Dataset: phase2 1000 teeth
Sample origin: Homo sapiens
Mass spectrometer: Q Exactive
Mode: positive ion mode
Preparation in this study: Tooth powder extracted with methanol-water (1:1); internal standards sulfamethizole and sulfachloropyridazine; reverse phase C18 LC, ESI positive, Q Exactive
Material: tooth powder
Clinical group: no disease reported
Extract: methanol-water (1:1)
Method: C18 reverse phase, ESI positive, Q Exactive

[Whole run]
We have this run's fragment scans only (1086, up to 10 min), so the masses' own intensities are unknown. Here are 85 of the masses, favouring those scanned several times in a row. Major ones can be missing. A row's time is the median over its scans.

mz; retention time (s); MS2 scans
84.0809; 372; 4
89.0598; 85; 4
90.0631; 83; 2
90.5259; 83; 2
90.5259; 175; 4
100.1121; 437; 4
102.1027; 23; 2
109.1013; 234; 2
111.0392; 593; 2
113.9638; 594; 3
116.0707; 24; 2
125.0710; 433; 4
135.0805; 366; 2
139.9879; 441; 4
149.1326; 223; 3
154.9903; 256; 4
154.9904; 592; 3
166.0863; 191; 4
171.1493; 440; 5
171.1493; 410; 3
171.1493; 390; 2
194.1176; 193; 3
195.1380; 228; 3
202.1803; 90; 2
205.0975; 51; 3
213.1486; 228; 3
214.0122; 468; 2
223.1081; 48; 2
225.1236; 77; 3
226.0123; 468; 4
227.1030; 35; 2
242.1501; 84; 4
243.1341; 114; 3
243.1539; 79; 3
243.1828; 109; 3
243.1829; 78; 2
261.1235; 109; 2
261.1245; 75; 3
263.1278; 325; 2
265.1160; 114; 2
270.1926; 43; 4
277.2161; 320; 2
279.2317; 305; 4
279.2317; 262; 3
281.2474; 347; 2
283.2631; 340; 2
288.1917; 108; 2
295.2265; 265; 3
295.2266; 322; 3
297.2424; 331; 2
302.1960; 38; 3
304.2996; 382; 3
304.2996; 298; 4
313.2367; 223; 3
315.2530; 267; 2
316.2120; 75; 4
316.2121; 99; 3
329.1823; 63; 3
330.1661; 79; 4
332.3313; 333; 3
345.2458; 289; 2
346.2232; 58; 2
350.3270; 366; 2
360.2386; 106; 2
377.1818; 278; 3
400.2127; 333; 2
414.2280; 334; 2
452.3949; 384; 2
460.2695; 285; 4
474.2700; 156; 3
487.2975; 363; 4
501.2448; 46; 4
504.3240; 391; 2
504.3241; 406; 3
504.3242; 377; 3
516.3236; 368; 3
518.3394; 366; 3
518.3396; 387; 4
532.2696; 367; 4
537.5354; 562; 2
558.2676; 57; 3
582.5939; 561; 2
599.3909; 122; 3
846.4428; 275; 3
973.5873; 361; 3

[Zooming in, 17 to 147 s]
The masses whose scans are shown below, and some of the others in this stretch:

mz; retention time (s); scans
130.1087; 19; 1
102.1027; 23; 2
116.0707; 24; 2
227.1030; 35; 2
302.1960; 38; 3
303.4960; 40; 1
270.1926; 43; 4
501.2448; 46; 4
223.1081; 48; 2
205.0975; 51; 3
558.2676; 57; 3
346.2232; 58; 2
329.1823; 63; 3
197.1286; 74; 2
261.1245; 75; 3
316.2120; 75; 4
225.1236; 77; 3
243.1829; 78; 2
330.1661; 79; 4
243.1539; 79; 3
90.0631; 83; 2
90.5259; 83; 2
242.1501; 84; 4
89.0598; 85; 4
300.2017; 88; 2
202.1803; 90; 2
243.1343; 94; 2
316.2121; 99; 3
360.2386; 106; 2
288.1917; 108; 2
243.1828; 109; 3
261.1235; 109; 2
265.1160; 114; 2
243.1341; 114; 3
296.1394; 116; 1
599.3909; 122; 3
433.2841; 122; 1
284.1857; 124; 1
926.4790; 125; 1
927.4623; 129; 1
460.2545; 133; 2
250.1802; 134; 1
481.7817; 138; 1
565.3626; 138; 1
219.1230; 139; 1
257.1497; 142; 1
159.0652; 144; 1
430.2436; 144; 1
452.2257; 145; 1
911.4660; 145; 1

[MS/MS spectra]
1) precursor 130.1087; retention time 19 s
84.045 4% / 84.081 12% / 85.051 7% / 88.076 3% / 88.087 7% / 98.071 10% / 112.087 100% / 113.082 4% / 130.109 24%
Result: C4H12N5+; most likely C4H11N5 as [M+H]+. No structure assigned. Much of the strong signal is not assigned to this ion.

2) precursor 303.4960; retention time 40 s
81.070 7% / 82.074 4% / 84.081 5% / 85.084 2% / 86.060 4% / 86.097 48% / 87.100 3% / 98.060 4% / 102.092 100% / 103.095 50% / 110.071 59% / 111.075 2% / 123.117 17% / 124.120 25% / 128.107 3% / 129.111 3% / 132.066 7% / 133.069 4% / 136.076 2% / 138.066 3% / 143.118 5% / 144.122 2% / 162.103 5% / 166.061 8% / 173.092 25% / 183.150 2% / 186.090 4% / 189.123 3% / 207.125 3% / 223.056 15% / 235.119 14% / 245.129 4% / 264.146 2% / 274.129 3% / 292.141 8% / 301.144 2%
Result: Low-mass fragments fit 102.092 C5H12NO+, 86.097 C5H12N+, 81.070 C6H9+.

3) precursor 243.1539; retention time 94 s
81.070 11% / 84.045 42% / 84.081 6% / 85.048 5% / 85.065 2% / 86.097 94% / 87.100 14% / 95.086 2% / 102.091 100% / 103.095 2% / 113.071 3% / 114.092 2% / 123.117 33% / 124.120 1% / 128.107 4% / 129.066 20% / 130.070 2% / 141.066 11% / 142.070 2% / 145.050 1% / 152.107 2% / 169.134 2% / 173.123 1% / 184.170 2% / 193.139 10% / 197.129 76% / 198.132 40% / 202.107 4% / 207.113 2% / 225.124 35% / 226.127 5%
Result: Tentative composition C11H20N3O3+. What was isolated is the M+1 isotope of that ion.

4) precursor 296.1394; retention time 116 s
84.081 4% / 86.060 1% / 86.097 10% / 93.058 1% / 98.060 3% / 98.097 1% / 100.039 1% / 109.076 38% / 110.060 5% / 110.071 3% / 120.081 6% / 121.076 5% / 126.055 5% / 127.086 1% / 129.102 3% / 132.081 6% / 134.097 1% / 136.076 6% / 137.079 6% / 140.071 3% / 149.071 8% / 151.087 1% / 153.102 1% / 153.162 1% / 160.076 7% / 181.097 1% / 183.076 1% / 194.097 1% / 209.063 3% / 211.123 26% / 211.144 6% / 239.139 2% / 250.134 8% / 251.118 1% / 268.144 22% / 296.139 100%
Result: C17H18N3O2+; most likely C17H17N3O2 as [M+H]+. No structure assigned.
Annotated peaks: 296.139 C17H18N3O2+ precursor | 268.144 C16H18N3O+ (CO lost) | 250.134 C16H16N3+ (CH2O2 lost) | 211.123 C14H15N2+ (C3H3NO2 lost) | 160.076 C10H10NO+ | 149.071 C8H9N2O+ | 140.071 C7H10NO2+ | 136.076 C8H10NO+ | 132.081 C9H10N+ | 126.055 C6H8NO2+ | 121.076 C7H9N2+ | 120.081 C8H10N+ | 110.071 C5H8N3+ | 110.060 C6H8NO+ | 109.076 C6H9N2+ | 98.060 C5H8NO+ | 86.097 C5H12N+ | 84.081 C5H10N+
Structure candidates for C17H17N3O2 [M+H]+, most likely first: 11% O=C1NCC(=O)N(Cc2ccccn2)C1Cc1ccccc1 (in silico) | 89% something else

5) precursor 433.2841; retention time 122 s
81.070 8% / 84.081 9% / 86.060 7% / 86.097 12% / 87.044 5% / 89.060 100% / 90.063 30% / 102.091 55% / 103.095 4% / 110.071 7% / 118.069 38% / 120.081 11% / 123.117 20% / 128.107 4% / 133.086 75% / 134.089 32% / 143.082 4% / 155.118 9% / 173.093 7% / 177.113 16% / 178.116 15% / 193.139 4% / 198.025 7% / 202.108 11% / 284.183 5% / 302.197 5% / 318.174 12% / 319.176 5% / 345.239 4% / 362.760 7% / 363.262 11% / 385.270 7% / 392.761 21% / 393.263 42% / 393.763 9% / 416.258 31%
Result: Formula candidates: C20H41N4O4S+ 0.38. Losses from the precursor: NH3 to 416.258. Low-mass fragments fit 155.118 C8H15N2O+, 133.086 C6H13O3+, 123.117 C9H15+, 120.081 C8H10N+, 110.071 C5H8N3+, 102.091 C5H12NO+, 89.060 C4H9O2+, 87.044 C4H7O2+, 86.097 C5H12N+, 86.060 C4H8NO+, 84.081 C5H10N+, 81.070 C6H9+.

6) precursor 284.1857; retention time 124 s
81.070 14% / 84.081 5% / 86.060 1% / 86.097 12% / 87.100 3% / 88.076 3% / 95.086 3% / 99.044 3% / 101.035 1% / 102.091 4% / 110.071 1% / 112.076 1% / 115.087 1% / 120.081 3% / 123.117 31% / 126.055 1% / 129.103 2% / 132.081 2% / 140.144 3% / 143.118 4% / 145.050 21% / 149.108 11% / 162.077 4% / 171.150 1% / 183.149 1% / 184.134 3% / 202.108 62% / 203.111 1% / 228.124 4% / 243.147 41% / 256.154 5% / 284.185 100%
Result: Tentative composition C15H26NO4+.
Annotated peaks: 284.185 C15H26NO4+ precursor | 256.154 C13H22NO4+ (C2H4 lost) | 228.124 C11H18NO4+ (C4H8 lost) | 202.108 C9H16NO4+ (C6H10 lost) | 184.134 C10H18NO2+ | 162.077 C6H12NO4+ | 145.050 C6H9O4+ | 140.144 C9H18N+ | 123.117 C9H15+ | 120.081 C8H10N+ | 102.091 C5H12NO+ | 99.044 C5H7O2+ | 95.086 C7H11+ | 88.076 C4H10NO+ | 86.097 C5H12N+ | 84.081 C5H10N+ | 81.070 C6H9+

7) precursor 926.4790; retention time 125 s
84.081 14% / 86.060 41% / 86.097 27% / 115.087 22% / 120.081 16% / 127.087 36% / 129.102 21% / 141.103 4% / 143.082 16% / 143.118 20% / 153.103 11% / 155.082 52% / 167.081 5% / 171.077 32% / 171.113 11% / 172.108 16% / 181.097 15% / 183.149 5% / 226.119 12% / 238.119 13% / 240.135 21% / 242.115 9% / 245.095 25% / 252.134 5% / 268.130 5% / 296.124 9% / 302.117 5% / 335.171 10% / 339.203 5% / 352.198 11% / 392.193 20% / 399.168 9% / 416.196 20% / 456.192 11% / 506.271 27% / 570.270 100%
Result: Low-mass fragments fit 172.108 C7H14N3O2+, 171.113 C8H15N2O2+, 171.077 C7H11N2O3+, 155.082 C7H11N2O2+, 153.103 C8H13N2O+, 143.118 C7H15N2O+, 143.082 C6H11N2O2+, 129.102 C6H13N2O+, 127.087 C6H11N2O+, 120.081 C8H10N+, 115.087 C5H11N2O+, 86.097 C5H12N+, 86.060 C4H8NO+, 84.081 C5H10N+.

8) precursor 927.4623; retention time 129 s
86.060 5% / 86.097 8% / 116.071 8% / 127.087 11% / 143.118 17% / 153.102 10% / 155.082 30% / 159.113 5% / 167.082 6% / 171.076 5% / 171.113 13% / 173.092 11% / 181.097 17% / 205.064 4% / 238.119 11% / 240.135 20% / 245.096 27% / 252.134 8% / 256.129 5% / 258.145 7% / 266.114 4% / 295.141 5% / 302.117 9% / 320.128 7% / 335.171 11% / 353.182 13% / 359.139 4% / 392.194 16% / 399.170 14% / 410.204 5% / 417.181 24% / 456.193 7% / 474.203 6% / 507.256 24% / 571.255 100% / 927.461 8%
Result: Low-mass fragments fit 173.092 C7H13N2O3+, 171.113 C8H15N2O2+, 155.082 C7H11N2O2+, 153.102 C8H13N2O+, 143.118 C7H15N2O+, 127.087 C6H11N2O+, 116.071 C5H10NO2+, 86.097 C5H12N+, 86.060 C4H8NO+.

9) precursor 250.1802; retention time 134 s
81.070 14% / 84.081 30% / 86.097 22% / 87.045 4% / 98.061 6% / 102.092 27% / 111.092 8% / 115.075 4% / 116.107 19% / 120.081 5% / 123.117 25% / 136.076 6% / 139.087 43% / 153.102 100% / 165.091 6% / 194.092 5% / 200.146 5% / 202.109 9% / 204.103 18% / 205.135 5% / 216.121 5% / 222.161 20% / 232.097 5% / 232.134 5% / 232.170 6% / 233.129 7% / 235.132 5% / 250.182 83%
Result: Tentative composition C15H24NO2+.

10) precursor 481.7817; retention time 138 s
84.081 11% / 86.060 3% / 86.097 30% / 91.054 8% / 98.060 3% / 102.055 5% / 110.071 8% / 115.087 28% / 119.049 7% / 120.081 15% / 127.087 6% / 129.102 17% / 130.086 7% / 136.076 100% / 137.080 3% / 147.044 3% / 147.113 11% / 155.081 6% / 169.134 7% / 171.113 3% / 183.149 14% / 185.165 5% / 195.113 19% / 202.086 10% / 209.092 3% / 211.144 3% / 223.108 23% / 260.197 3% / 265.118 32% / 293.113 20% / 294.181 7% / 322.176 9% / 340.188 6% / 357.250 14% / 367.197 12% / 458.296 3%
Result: Low-mass fragments fit 169.134 C9H17N2O+, 147.113 C6H15N2O2+, 136.076 C8H10NO+, 130.086 C6H12NO2+, 127.087 C6H11N2O+, 120.081 C8H10N+, 115.087 C5H11N2O+, 110.071 C5H8N3+, 91.054 C7H7+, 86.097 C5H12N+, 84.081 C5H10N+.

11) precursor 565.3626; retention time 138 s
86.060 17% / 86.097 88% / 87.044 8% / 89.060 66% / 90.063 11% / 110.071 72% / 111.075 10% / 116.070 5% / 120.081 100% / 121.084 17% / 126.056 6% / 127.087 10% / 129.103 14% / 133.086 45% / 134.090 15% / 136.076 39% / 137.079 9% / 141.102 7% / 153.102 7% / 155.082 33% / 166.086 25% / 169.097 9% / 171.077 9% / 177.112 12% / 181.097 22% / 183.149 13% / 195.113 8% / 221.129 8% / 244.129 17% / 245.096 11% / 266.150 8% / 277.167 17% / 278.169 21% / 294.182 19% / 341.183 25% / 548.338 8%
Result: Tentative composition C24H54NO13+. What was isolated is the M+1 isotope of that ion.

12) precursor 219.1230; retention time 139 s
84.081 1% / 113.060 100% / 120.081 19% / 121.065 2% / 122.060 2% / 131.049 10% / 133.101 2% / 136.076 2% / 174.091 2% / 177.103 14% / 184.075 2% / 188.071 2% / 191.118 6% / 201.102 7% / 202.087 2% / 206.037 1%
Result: Formula candidates: C10H19O5+ 0.26. Low-mass fragments fit 120.081 C8H10N+, 113.060 C6H9O2+.

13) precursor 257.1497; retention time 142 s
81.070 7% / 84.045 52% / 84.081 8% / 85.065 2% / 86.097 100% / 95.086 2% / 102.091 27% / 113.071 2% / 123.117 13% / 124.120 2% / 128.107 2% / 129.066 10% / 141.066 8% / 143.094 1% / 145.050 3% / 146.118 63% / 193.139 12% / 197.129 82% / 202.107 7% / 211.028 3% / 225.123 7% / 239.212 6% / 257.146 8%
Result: C12H21N2O4+; most likely C12H20N2O4 as [M+H]+. No structure assigned.
Annotated peaks: 225.123 C11H17N2O3+ (CH4O lost) | 202.107 C9H16NO4+ (C3H5N lost) | 197.129 C10H17N2O2+ (C2H4O2 lost) | 146.118 C7H16NO2+ | 141.066 C6H9N2O2+ | 129.066 C5H9N2O2+ | 123.117 C9H15+ | 102.091 C5H12NO+ | 86.097 C5H12N+ | 84.081 C5H10N+ | 84.045 C4H6NO+ | 81.070 C6H9+
Structure candidates for C12H20N2O4 [M+H]+, most likely first: 18% Pyroglutamylleucine methyl ester, COC(=O)C(CC(C)C)NC(=O)C1CCC(=O)N1 | 82% something else

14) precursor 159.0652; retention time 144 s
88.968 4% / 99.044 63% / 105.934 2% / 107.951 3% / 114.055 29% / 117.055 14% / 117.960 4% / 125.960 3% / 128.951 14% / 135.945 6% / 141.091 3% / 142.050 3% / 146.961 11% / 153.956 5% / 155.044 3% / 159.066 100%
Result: C7H11O4+; most likely C7H10O4 as [M+H]+. No structure assigned. A better scan would help confirm this.
Annotated peaks: 159.066 C7H11O4+ precursor | 117.055 C5H9O3+ (C2H2O lost) | 99.044 C5H7O2+ (C2H4O2 lost)

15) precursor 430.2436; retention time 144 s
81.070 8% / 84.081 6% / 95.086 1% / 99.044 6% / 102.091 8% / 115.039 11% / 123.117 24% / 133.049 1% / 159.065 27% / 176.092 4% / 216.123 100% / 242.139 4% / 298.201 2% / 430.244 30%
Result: [M+H]+ of C21H35NO8, probably COC(=O)CCC(=O)OCCN1C(C)(C)CC(OC(=O)CCC(=O)OC)CC1(C)C.
Annotated peaks: 430.244 C21H36NO8+ precursor | 242.139 C12H20NO4+ | 216.123 C10H18NO4+ | 176.092 C7H14NO4+ | 159.065 C7H11O4+ from *CCOC(=O)CCC(=O)OC | 123.117 C9H15+ | 115.039 C5H7O3+ from *C(=O)CCC(=O)OC | 102.091 C5H12NO+ | 99.044 C5H7O2+ | 84.081 C5H10N+ tetrahydropyridinium (piperidine type) | 81.070 C6H9+
Structure candidates for C21H35NO8 [M+H]+, most likely first: 78% COC(=O)CCC(=O)OCCN1C(C)(C)CC(OC(=O)CCC(=O)OC)CC1(C)C | 22% something else

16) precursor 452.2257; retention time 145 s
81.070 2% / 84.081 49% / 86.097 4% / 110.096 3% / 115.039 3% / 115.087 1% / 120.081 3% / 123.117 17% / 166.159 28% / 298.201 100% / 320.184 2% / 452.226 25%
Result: Comes out with scan 15, and the two masses fit one molecule, C21H35NO8, as [M+H]+ there and [M+Na]+ here. Tentatively COC(=O)CCC(=O)OCCN1C(C)(C)CC(OC(=O)CCC(=O)OC)CC1(C)C (C21H35NO8, [M+Na]+).
Annotated peaks: 452.226 C21H35NNaO8+ precursor | 298.201 C16H28NO4+ | 166.159 C11H20N+ | 123.117 C9H15+ | 86.097 C5H12N+ | 84.081 C5H10N+
Structure candidates for C21H35NO8 [M+Na]+, most likely first: 52% COC(=O)CCC(=O)OCCN1C(C)(C)CC(OC(=O)CCC(=O)OC)CC1(C)C | 48% something else

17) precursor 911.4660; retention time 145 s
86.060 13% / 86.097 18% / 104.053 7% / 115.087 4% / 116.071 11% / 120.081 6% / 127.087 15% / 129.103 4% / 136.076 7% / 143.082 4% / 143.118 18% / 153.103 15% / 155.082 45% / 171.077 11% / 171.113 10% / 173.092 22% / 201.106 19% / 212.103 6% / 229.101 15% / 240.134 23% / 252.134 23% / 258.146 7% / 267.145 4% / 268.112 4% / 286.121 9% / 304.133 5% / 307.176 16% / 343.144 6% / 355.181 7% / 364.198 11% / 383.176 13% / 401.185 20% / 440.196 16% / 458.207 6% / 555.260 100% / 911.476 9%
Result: Low-mass fragments fit 173.092 C7H13N2O3+, 171.077 C7H11N2O3+, 155.082 C7H11N2O2+, 153.103 C8H13N2O+, 143.118 C7H15N2O+, 127.087 C6H11N2O+, 120.081 C8H10N+, 116.071 C5H10NO2+, 86.097 C5H12N+, 86.060 C4H8NO+.

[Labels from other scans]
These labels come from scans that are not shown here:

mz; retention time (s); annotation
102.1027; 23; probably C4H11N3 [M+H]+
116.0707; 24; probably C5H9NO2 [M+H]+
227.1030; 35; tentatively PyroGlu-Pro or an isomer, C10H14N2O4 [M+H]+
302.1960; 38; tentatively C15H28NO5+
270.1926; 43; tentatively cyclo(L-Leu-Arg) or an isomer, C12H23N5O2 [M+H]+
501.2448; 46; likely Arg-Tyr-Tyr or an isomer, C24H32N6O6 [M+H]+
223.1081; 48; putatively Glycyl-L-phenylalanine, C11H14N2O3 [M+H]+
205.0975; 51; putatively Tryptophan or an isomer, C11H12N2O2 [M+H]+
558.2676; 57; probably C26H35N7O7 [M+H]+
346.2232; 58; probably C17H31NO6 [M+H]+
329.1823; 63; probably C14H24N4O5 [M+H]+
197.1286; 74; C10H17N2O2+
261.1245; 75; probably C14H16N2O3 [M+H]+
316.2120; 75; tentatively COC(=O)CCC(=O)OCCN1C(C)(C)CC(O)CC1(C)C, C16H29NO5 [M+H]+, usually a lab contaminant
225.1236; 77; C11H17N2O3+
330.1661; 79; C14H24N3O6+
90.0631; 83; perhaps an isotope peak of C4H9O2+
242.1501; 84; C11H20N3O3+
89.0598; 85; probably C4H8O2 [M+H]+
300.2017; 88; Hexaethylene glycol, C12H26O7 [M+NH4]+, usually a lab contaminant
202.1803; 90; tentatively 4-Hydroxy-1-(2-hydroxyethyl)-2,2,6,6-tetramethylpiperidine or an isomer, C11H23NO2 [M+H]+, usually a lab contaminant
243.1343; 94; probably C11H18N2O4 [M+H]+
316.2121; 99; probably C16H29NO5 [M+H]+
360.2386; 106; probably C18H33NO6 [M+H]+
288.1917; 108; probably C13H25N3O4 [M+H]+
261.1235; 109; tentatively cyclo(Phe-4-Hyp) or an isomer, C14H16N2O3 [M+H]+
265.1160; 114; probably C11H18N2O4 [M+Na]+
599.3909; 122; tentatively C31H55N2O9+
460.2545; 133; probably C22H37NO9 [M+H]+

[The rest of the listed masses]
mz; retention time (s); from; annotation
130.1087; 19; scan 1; probably C4H11N5 [M+H]+ (the spectrum may be mixed)
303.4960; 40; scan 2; unlabelled
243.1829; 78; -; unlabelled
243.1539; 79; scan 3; perhaps an isotope peak of C11H20N3O3+
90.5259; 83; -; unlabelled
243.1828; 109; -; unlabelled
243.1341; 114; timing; probably [M+H]+ of the molecule that gives 265.1160 (C11H18N2O4)
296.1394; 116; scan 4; probably C17H17N3O2 [M+H]+
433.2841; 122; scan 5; unlabelled
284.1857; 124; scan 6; tentatively C15H26NO4+
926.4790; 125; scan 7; unlabelled
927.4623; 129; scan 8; unlabelled
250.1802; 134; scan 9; tentatively C15H24NO2+
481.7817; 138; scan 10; unlabelled
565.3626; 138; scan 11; perhaps an isotope peak of C24H54NO13+
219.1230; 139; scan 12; unlabelled
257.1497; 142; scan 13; probably C12H20N2O4 [M+H]+
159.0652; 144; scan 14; probably C7H10O4 [M+H]+
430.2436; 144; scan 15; likely COC(=O)CCC(=O)OCCN1C(C)(C)CC(OC(=O)CCC(=O)OC)CC1(C)C, C21H35NO8 [M+H]+, usually a lab contaminant
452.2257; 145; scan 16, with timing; probably [M+Na]+ of the molecule that gives 430.2436 (C21H35NO8), usually a lab contaminant
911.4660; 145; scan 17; unlabelled

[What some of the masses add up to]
- At 114 s, 2 masses probably come from one molecule, C11H18N2O4: 265.1160 [M+Na]+ and 243.1341 [M+H]+.
- At 144 s, 2 masses probably come from one molecule, likely COC(=O)CCC(=O)OCCN1C(C)(C)CC(OC(=O)CCC(=O)OC)CC1(C)C (C21H35NO8), usually a lab contaminant: 430.2436 [M+H]+ and 452.2257 [M+Na]+.